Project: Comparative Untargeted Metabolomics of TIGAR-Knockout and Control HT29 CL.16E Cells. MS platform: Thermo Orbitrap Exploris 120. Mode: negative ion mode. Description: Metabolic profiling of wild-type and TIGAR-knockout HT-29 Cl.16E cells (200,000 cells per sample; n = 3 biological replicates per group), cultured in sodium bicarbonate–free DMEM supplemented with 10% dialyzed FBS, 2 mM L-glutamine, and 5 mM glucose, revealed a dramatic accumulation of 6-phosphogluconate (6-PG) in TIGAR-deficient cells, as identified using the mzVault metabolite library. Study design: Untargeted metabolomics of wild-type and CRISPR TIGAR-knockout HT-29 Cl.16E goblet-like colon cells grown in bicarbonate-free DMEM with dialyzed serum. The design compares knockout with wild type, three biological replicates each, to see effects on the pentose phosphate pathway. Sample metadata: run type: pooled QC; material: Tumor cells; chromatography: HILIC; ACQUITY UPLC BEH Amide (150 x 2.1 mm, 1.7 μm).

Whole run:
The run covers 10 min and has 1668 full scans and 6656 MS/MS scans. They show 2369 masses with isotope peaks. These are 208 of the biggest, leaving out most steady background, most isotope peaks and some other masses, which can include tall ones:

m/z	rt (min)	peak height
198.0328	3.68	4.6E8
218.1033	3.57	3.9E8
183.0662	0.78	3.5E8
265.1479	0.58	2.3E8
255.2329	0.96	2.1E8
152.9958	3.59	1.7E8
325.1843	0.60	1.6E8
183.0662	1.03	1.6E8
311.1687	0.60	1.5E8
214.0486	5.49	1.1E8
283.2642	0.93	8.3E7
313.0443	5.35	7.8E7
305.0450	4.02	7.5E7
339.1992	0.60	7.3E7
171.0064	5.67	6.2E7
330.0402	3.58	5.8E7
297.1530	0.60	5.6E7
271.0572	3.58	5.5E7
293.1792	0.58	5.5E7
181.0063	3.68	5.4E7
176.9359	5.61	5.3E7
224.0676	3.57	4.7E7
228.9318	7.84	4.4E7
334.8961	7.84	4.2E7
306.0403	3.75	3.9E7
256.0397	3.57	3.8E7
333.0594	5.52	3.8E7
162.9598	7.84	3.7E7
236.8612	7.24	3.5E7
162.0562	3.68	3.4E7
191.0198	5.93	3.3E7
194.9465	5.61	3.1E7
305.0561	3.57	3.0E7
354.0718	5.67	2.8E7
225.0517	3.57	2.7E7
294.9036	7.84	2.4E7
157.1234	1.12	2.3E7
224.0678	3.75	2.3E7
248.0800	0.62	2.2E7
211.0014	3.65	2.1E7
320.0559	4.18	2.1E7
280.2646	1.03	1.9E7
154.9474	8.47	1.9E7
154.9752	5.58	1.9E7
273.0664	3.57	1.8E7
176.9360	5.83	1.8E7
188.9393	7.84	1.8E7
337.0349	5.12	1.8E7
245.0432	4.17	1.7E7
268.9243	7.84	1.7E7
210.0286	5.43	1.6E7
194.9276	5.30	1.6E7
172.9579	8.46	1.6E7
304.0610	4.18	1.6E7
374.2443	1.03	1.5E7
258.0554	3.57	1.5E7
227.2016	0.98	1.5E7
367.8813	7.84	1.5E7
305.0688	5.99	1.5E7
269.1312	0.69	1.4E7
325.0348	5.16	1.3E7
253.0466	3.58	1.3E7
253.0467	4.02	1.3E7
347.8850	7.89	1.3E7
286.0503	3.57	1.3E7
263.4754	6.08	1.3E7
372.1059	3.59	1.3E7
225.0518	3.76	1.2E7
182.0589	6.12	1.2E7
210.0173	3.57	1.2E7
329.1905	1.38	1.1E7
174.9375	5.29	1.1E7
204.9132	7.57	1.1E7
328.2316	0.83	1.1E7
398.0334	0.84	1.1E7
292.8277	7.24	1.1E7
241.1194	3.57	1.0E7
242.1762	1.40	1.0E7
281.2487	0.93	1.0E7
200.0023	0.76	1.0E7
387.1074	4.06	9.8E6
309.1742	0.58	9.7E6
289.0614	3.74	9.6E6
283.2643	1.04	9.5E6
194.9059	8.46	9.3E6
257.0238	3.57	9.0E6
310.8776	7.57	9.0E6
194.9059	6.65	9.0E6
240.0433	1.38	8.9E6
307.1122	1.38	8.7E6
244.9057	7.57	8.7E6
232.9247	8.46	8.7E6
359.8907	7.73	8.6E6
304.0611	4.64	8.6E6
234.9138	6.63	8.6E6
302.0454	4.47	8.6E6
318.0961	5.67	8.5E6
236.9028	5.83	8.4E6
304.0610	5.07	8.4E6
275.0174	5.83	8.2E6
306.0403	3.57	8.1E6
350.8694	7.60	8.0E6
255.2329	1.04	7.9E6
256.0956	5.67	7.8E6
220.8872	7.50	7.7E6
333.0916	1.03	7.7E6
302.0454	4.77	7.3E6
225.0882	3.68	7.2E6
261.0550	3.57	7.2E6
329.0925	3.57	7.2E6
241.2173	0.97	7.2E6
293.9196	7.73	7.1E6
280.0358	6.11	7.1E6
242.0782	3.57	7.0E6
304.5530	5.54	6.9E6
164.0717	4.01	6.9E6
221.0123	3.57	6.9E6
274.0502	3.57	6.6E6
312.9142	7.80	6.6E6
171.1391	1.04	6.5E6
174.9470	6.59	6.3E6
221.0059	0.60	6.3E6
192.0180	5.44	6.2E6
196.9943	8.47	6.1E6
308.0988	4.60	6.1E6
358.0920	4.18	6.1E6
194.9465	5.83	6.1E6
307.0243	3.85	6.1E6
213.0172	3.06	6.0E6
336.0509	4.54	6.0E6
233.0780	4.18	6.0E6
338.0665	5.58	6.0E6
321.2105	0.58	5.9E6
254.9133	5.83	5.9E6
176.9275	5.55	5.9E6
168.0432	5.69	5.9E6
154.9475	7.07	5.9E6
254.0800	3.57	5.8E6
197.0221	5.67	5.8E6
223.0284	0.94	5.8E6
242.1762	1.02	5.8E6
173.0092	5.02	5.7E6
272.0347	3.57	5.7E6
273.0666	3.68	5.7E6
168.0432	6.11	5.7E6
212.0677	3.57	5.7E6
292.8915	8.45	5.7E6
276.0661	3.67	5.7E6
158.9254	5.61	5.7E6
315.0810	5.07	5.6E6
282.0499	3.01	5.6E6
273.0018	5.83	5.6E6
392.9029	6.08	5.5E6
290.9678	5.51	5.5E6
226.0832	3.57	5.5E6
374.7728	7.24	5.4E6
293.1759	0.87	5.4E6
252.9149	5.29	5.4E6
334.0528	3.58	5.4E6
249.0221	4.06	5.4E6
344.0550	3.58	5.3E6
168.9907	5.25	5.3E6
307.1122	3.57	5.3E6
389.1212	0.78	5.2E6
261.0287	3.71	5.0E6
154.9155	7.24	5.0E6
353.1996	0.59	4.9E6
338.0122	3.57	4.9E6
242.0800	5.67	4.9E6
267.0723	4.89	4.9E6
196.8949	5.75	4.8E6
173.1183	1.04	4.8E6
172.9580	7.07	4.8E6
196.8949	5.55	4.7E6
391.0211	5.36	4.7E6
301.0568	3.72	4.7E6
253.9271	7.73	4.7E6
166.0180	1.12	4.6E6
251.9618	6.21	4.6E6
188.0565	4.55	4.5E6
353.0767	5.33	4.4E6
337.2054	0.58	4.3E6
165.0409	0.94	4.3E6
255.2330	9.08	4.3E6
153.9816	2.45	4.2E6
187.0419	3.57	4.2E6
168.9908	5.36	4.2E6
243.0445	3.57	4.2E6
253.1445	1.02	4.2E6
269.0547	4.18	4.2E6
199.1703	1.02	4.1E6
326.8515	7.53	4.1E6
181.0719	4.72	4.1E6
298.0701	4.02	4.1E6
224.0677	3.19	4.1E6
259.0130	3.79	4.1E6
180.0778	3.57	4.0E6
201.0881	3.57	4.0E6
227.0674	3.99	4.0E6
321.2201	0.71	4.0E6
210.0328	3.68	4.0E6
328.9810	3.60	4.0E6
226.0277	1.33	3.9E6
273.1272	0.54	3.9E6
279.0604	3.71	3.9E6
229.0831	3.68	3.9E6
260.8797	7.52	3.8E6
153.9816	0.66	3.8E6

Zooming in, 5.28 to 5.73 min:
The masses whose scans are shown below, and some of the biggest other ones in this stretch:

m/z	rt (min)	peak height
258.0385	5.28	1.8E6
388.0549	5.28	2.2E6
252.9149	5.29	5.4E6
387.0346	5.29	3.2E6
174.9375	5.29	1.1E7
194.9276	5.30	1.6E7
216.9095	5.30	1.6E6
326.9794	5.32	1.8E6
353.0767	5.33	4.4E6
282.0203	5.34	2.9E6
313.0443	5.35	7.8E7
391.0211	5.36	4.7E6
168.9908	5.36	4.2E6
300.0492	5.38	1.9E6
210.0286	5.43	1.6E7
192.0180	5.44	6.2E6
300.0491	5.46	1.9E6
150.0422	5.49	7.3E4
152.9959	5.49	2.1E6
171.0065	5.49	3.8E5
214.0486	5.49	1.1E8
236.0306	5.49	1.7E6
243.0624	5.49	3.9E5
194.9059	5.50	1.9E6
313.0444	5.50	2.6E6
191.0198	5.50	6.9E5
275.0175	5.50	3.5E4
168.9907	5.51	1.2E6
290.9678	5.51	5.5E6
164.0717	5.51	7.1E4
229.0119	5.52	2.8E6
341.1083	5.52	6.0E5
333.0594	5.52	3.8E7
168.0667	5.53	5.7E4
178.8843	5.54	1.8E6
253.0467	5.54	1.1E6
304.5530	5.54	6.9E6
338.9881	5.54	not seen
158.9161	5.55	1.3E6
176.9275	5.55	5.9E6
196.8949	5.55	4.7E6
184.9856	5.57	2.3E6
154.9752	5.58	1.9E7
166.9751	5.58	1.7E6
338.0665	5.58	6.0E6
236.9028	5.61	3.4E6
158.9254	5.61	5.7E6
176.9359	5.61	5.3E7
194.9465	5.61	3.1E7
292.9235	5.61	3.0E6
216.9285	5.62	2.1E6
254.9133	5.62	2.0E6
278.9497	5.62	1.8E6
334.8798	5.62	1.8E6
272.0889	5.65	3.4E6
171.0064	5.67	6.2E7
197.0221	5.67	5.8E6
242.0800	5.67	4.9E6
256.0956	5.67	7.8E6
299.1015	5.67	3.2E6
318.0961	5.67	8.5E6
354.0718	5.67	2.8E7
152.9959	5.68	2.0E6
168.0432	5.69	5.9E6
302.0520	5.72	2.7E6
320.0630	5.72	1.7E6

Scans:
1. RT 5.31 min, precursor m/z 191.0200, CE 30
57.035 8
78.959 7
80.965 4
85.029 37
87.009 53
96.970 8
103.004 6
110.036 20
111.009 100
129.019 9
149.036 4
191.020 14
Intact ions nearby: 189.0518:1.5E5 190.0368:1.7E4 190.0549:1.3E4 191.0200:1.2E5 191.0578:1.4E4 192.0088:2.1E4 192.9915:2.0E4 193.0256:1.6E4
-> C6H8O7, seen as [M-H]-. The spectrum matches Citric acid, O=C(O)CC(O)(CC(=O)O)C(=O)O (MSI level 2).
Assigned peaks:
57.035: C3H5O-
85.029: C4H5O2-
87.009: C3H3O3-
111.009: C5H3O3- loss of CH4O4
129.019: C5H5O4- loss of CH2O3
191.020: C6H7O7- (precursor)

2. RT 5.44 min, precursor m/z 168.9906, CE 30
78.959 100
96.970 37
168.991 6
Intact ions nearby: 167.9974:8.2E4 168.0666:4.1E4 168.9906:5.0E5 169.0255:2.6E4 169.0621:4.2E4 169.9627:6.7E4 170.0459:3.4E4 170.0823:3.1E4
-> [M-H]- of C3H7O6P; a weak lead is Glyceraldehyde 3-phosphate, O=CC(O)COP(=O)(O)O or something close to it. Confidence 0.51.
Assigned peaks:
78.959: O3P- loss of C3H6O3
96.970: H2O4P- loss of C3H4O2
168.991: C3H6O6P- (precursor)
Ranked candidates for C3H7O6P [M-H]-:
Glyceraldehyde 3-phosphate, O=CC(O)COP(=O)(O)O (0.40)
2-phosphonooxypropanoic acid, CC(OP(=O)(O)O)C(=O)O (0.03)
other (0.57)

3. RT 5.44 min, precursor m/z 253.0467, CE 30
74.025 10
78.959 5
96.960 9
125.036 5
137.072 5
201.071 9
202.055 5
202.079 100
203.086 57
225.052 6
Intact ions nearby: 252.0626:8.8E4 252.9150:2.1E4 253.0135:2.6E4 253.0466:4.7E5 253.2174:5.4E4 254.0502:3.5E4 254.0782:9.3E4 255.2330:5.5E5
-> Low-mass fragments fit 74.025 C2H4NO2-.

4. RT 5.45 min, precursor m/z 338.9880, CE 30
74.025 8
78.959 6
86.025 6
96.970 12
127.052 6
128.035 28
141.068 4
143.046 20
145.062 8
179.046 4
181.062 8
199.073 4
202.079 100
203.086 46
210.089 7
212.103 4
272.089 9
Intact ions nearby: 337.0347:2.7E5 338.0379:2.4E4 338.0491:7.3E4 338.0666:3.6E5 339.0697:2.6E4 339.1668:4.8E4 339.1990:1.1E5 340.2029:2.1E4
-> Best ion formula, uncertain: C6H13O12P2-. Another ion of the same compound would help confirm this. Some main peaks are unassigned, so the spectrum may be mixed.

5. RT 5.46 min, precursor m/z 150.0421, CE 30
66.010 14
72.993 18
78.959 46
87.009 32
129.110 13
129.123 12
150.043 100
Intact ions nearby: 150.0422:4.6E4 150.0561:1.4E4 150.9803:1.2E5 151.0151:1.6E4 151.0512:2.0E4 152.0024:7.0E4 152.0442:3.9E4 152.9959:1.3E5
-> Best ion formula, uncertain: C5H4N5O-. A better scan would help confirm this.

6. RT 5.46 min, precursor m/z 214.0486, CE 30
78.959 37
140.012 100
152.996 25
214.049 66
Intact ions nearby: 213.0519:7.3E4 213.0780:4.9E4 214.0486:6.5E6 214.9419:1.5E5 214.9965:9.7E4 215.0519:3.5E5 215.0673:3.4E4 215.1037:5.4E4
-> Ion formula C5H13NO6P-; adduct and structure open. Confidence 1.00. Likely class: Glycerophospholipids.
Assigned peaks:
78.959: O3P-
140.012: C2H7NO4P- loss of C3H6O2
152.996: C3H6O5P- loss of C2H7NO
214.049: C5H13NO6P- (precursor)

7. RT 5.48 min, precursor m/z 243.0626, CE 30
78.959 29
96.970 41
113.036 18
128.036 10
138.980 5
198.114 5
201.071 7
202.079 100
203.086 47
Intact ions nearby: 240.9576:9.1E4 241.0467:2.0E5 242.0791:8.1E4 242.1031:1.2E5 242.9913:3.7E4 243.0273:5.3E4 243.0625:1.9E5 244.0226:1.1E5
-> Low-mass fragments fit 128.036 C5H6NO3-, 113.036 C4H5N2O2-.

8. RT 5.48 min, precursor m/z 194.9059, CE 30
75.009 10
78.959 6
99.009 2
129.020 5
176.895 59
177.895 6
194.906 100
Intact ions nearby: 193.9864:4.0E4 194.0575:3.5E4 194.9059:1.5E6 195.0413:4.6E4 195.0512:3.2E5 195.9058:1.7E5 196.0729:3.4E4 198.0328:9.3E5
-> Likely inorganic or metal-containing ion. Confidence 0.80.

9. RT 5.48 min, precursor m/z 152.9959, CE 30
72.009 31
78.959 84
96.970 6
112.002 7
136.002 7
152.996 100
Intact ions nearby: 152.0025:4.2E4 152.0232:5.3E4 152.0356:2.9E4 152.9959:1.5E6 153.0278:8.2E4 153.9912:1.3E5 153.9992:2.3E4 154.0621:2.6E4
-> Elutes with scan 6, which has this ion among its fragments, so it may be a piece broken off in the ion source. Without that clue: Best ion formula, uncertain: C3H6O5P-. Another ion of the same compound would help confirm this. Confidence 0.90.
Assigned peaks:
78.959: O3P- loss of C3H6O2
96.970: H2O4P- loss of C3H4O
152.996: C3H6O5P- (precursor)

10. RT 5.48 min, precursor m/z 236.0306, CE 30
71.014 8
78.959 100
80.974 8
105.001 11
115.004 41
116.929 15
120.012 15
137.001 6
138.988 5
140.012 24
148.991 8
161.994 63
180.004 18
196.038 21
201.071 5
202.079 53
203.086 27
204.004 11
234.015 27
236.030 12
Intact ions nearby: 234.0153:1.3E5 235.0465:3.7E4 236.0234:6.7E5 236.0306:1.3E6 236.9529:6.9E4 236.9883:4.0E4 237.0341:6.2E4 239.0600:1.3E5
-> [M+Na-2H]- of C5H14NO6P, probably glycerol-3-phosphoethanolamine, NCCOP(=O)(O)OCC(O)CO. Another ion of the same compound would help confirm this. Confidence 0.72.
Assigned peaks:
71.014: C3H3O2-
78.959: O3P- metaphosphate
80.974: H2O3P-
137.001: C3H6O4P- loss of C2H6NNaO2
140.012: C2H7NO4P- phosphoethanolamine
161.994: C2H6NNaO4P- loss of C3H6O2
180.004: C2H8NNaO5P- loss of C3H4O
196.038: C5H11NO5P- glycerophosphoethanolamine minus water
204.004: C4H8NNaO5P- loss of CH4O
236.030: C5H12NNaO6P- (precursor)

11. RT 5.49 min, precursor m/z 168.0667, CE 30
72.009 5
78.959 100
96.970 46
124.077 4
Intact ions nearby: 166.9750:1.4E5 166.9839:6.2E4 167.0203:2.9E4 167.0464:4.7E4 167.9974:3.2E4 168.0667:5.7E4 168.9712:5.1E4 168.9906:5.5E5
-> Likely inorganic or metal-containing ion. Confidence 0.80. The spectrum may be mixed.

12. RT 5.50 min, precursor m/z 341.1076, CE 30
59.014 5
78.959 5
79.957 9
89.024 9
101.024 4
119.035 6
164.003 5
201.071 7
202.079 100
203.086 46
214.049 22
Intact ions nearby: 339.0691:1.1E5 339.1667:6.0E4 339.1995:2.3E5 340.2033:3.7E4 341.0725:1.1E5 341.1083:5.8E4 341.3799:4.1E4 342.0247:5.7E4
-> Low-mass fragments fit 119.035 C4H7O4-, 89.024 C3H5O3-, 59.014 C2H3O2-. The spectrum may be mixed.

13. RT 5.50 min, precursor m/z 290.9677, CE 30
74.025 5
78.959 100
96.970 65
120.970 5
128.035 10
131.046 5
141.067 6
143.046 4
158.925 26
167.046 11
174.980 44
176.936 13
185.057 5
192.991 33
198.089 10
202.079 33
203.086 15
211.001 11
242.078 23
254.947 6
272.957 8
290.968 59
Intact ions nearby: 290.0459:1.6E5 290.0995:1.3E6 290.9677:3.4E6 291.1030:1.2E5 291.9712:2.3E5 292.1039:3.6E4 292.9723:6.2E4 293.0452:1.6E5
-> Ion C5H9O10P2-, likely [M-H]- of C5H10O10P2; structure open. Confidence 0.86.
Assigned peaks:
78.959: O3P-
96.970: H2O4P-
120.970: C2H2O4P-
176.936: H3O7P2-
192.991: C5H6O6P- loss of H3PO4
211.001: C5H8O7P- loss of HPO3
254.947: C5H5O8P2- loss of 2 H2O
272.957: C5H7O9P2- loss of H2O
290.968: C5H9O10P2- (precursor)
Ranked candidates for C5H10O10P2 [M-H]-:
O=C1COP(=O)(O)OP(=O)(O)OCC(O)C1O (0.08)
5-phospho-ribose cyclic-1,2-phosphate, O=P(O)(O)OCC1OC2OP(=O)(O)OC2C1O (0.04)
other (0.88)

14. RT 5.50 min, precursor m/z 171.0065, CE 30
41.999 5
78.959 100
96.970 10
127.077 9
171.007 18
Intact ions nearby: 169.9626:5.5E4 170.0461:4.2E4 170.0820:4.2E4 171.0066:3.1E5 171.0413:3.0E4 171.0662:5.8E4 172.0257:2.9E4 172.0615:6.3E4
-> Ion C3H8O6P-, likely [M-H]- of C3H9O6P; structure open. A better scan would help confirm this. Confidence 0.89.
Assigned peaks:
78.959: O3P- loss of C3H8O3
96.970: H2O4P- loss of C3H6O2
171.007: C3H8O6P- (precursor)
Ranked candidates for C3H9O6P [M-H]-:
Glycerol 3-phosphate, O=P(O)(O)OCC(O)CO (0.48)
Glycerol 2-phosphate, O=P(O)(O)OC(CO)CO (0.20)
other (0.32)

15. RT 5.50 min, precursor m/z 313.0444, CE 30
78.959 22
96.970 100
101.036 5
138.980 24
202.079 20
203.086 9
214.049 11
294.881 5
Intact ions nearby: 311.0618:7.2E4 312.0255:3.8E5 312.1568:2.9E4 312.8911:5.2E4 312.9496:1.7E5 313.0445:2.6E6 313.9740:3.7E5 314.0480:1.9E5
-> Tentatively Phosphoribosyl-N-formylglycineamide, O=CNCC(=O)NC1OC(COP(=O)(O)O)C(O)C1O (C8H15N2O9P, [M-H]-). Confidence 0.64.
Assigned peaks:
78.959: O3P-
96.970: H2O4P-
101.036: C3H5N2O2-
138.980: C2H4O5P-
214.049: C5H13NO6P- loss of C3HNO3
Ranked candidates for C8H15N2O9P [M-H]-:
Phosphoribosyl-N-formylglycineamide, O=CNCC(=O)NC1OC(COP(=O)(O)O)C(O)C1O (0.64)
O=CNCC(=O)NC1OCC(O)C(O)C1OP(=O)(O)O (0.03)
other (0.33)

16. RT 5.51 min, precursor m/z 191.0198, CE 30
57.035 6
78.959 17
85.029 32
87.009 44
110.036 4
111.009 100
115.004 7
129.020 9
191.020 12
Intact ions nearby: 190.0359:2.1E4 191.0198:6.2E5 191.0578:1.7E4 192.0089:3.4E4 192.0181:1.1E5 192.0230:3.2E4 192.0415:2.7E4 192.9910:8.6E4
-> Neutral formula C6H8O7 ([M-H]-); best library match Citric acid, SMILES O=C(O)CC(O)(CC(=O)O)C(=O)O.
Assigned peaks:
57.035: C3H5O-
85.029: C4H5O2-
87.009: C3H3O3-
111.009: C5H3O3- loss of CH4O4
129.020: C5H5O4- loss of CH2O3
191.020: C6H7O7- (precursor)

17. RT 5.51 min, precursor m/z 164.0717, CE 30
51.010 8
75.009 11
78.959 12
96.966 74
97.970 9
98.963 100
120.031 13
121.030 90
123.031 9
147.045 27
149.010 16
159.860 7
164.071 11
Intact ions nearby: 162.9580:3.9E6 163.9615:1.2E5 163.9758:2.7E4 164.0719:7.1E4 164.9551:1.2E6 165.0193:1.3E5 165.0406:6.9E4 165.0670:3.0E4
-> Ion formula C9H10NO2-; adduct and structure open. The spectrum may be mixed.

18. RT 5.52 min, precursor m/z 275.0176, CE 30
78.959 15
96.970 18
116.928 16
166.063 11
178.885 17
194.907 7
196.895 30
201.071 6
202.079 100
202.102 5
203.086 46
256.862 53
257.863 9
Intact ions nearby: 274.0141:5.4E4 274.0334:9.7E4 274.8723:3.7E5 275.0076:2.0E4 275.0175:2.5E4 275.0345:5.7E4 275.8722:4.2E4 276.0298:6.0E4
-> Ion formula C6H12O10P-; adduct and structure open. Some main peaks are unassigned, so the spectrum may be mixed. The spectrum may be mixed.

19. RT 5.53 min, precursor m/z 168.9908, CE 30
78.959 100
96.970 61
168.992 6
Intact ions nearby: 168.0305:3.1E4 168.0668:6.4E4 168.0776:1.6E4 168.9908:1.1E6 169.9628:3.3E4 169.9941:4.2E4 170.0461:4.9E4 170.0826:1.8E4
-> Ion C3H6O6P-, likely [M-H]- of C3H7O6P; structure open. Confidence 0.98.
Assigned peaks:
78.959: O3P- loss of C3H6O3
96.970: H2O4P- loss of C3H4O2
168.992: C3H6O6P- (precursor)
Ranked candidates for C3H7O6P [M-H]-:
Glyceraldehyde 3-phosphate, O=CC(O)COP(=O)(O)O (0.43)
Dihydroxyacetone phosphate, O=C(CO)COP(=O)(O)O (0.17)
2-phosphonooxypropanoic acid, CC(OP(=O)(O)O)C(=O)O (0.06)
other (0.34)

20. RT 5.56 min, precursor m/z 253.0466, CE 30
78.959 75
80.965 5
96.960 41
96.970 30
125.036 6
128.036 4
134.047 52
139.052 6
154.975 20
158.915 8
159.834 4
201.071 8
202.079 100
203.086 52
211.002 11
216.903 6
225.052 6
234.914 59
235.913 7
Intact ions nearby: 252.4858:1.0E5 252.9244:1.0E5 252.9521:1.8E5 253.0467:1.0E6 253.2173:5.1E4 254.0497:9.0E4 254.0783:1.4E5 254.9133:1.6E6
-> Low-mass fragments fit 134.047 C5H4N5-, 125.036 C5H5N2O2-. Commonly read as 134.047 (deprotonated adenine), though other structures fit.

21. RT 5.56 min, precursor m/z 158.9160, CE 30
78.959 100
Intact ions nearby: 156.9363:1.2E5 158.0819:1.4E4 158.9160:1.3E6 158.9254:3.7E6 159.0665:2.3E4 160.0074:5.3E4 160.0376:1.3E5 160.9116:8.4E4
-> Best ion formula, uncertain: CClO5S-. Confidence 0.51. The spectrum may be mixed.
Assigned peaks:
78.959: CClO2- loss of SO3
Ranked candidates for CHClO5S [M-H]-:
sulfo carbonochloridate, O=C(Cl)OS(=O)(=O)O (0.12)
other (0.88)

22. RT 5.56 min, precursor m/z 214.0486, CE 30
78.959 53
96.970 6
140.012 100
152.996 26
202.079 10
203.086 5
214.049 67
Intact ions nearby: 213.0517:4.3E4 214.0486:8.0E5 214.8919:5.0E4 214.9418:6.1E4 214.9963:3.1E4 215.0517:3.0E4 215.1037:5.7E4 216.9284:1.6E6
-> Comes out with scan 10, and the two masses fit one molecule, C5H14NO6P, as [M+Na-2H]- there and [M-H]- here. So this ion is probably C5H13NO6P-.
Assigned peaks:
78.959: O3P-
96.970: H2O4P-
140.012: C2H7NO4P- loss of C3H6O2
152.996: C3H6O5P- loss of C2H7NO
214.049: C5H13NO6P- (precursor)

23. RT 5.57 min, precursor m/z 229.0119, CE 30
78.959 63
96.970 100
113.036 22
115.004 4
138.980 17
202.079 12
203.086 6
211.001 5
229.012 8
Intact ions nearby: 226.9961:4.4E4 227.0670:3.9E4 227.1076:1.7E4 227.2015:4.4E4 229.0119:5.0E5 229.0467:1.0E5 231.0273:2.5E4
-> Appears at about the same time as scan 2, and the two masses fit one molecule, C3H7O6P, as [M-H]- there and [M+CH3COO]- here. The ion is then C5H10O8P-.
Assigned peaks:
78.959: O3P-
96.970: H2O4P-
115.004: C4H3O4-
138.980: C2H4O5P- loss of C3H6O3
211.001: C5H8O7P- loss of H2O
229.012: C5H10O8P- (precursor)

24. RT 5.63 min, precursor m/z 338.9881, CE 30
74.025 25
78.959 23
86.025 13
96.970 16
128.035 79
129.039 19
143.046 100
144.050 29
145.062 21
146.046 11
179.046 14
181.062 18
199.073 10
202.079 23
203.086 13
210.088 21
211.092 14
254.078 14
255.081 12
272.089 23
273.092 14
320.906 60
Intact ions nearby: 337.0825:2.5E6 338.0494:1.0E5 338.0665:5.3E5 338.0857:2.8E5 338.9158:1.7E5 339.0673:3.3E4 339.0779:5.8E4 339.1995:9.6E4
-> Low-mass fragments fit 143.046 C5H7N2O3-, 128.035 C5H6NO3-, 86.025 C3H4NO2-, 74.025 C2H4NO2-. Commonly read as 74.025 (glycinate), though other structures fit.

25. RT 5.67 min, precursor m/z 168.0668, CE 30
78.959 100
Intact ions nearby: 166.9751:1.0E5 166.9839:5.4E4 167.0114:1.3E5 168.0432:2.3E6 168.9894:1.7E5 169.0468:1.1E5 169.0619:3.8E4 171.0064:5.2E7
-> Likely inorganic or metal-containing ion. A better scan would help confirm this. Confidence 0.78. The spectrum may be mixed.

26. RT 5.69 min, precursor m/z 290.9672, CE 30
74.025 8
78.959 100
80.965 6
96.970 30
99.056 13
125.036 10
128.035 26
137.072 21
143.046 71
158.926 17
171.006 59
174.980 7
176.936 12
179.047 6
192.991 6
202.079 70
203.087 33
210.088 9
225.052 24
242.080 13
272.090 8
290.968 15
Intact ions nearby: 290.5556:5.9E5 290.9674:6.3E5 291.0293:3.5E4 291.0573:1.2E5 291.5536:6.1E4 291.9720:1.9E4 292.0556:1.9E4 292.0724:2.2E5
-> Ion formula C5H9O10P2-; adduct and structure open. A better scan would help confirm this. Some main peaks are unassigned, so the spectrum may be mixed. The spectrum may be mixed.

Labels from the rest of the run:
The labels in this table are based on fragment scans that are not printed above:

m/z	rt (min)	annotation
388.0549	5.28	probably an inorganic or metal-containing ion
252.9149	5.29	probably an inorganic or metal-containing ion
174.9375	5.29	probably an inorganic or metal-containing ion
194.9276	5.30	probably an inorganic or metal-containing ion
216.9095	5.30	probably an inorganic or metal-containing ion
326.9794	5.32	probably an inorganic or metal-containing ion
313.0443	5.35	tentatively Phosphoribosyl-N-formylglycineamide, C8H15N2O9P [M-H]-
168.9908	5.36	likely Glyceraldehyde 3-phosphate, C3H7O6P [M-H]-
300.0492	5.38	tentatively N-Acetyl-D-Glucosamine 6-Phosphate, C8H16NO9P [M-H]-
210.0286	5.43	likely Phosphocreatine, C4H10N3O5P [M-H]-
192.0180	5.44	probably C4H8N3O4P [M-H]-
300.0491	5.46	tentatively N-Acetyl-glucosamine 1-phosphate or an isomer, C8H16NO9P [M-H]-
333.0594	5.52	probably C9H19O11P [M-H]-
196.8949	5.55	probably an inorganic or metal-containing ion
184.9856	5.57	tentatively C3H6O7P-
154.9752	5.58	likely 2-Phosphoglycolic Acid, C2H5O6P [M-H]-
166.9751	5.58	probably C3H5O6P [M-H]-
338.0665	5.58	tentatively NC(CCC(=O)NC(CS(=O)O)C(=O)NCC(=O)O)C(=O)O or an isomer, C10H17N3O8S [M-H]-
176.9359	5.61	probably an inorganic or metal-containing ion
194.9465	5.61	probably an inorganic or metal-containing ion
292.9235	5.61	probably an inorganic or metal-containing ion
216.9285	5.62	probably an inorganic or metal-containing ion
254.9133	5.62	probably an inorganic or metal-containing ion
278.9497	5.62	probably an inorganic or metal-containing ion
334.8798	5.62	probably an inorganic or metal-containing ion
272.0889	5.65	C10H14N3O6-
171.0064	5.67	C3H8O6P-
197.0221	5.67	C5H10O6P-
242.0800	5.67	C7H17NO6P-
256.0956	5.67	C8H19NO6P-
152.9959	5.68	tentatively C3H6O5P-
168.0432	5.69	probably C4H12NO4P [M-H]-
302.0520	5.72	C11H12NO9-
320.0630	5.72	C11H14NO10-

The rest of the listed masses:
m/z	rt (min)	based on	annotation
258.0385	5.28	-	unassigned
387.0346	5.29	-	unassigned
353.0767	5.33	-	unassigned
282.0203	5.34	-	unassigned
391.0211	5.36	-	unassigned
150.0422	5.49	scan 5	tentatively C5H4N5O-
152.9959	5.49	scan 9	tentatively C3H6O5P-
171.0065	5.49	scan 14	probably C3H9O6P [M-H]-
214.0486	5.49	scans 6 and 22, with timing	probably [M-H]- of the molecule that gives 236.0306 (likely glycerol-3-phosphoethanolamine)
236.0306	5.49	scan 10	likely glycerol-3-phosphoethanolamine, C5H14NO6P [M+Na-2H]-
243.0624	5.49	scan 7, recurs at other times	unassigned (perhaps background, or a peak's tail)
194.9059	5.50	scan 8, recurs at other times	probably an inorganic or metal-containing ion (perhaps background, or a peak's tail)
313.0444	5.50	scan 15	tentatively Phosphoribosyl-N-formylglycineamide, C8H15N2O9P [M-H]-
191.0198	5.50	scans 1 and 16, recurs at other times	putatively Citric acid, C6H8O7 [M-H]- (perhaps background, or a peak's tail)
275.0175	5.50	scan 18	probably C6H12O10P- (the spectrum may be mixed)
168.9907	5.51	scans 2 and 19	tentatively Glyceraldehyde 3-phosphate or an isomer, C3H7O6P [M-H]-
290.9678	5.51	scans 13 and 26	probably C5H10O10P2 [M-H]-
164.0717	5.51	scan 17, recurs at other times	probably C9H10NO2- (the spectrum may be mixed) (perhaps background, or a peak's tail)
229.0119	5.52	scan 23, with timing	probably [M+CH3COO]- of the molecule that gives 168.9907 (tentatively Glyceraldehyde 3-phosphate or an isomer)
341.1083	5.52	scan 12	unassigned
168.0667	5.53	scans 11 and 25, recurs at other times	probably an inorganic or metal-containing ion (perhaps background, or a peak's tail)
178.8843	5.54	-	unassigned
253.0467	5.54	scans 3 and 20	unassigned
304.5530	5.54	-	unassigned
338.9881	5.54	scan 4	tentatively C6H13O12P2- (the spectrum may be mixed) (not in the survey scan, so doubtful)
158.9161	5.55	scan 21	tentatively CClO5S- (the spectrum may be mixed)
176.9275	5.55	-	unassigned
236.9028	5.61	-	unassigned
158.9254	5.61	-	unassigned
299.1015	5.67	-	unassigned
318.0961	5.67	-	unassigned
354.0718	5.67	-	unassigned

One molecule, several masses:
- At 5.49 min, 2 masses probably come from one molecule, likely glycerol-3-phosphoethanolamine (C5H14NO6P): 236.0306 [M+Na-2H]- and 214.0486 [M-H]-.
- At 5.51 min, 2 masses probably come from one molecule, tentatively Glyceraldehyde 3-phosphate or an isomer (C3H7O6P): 168.9907 [M-H]- and 229.0119 [M+CH3COO]-.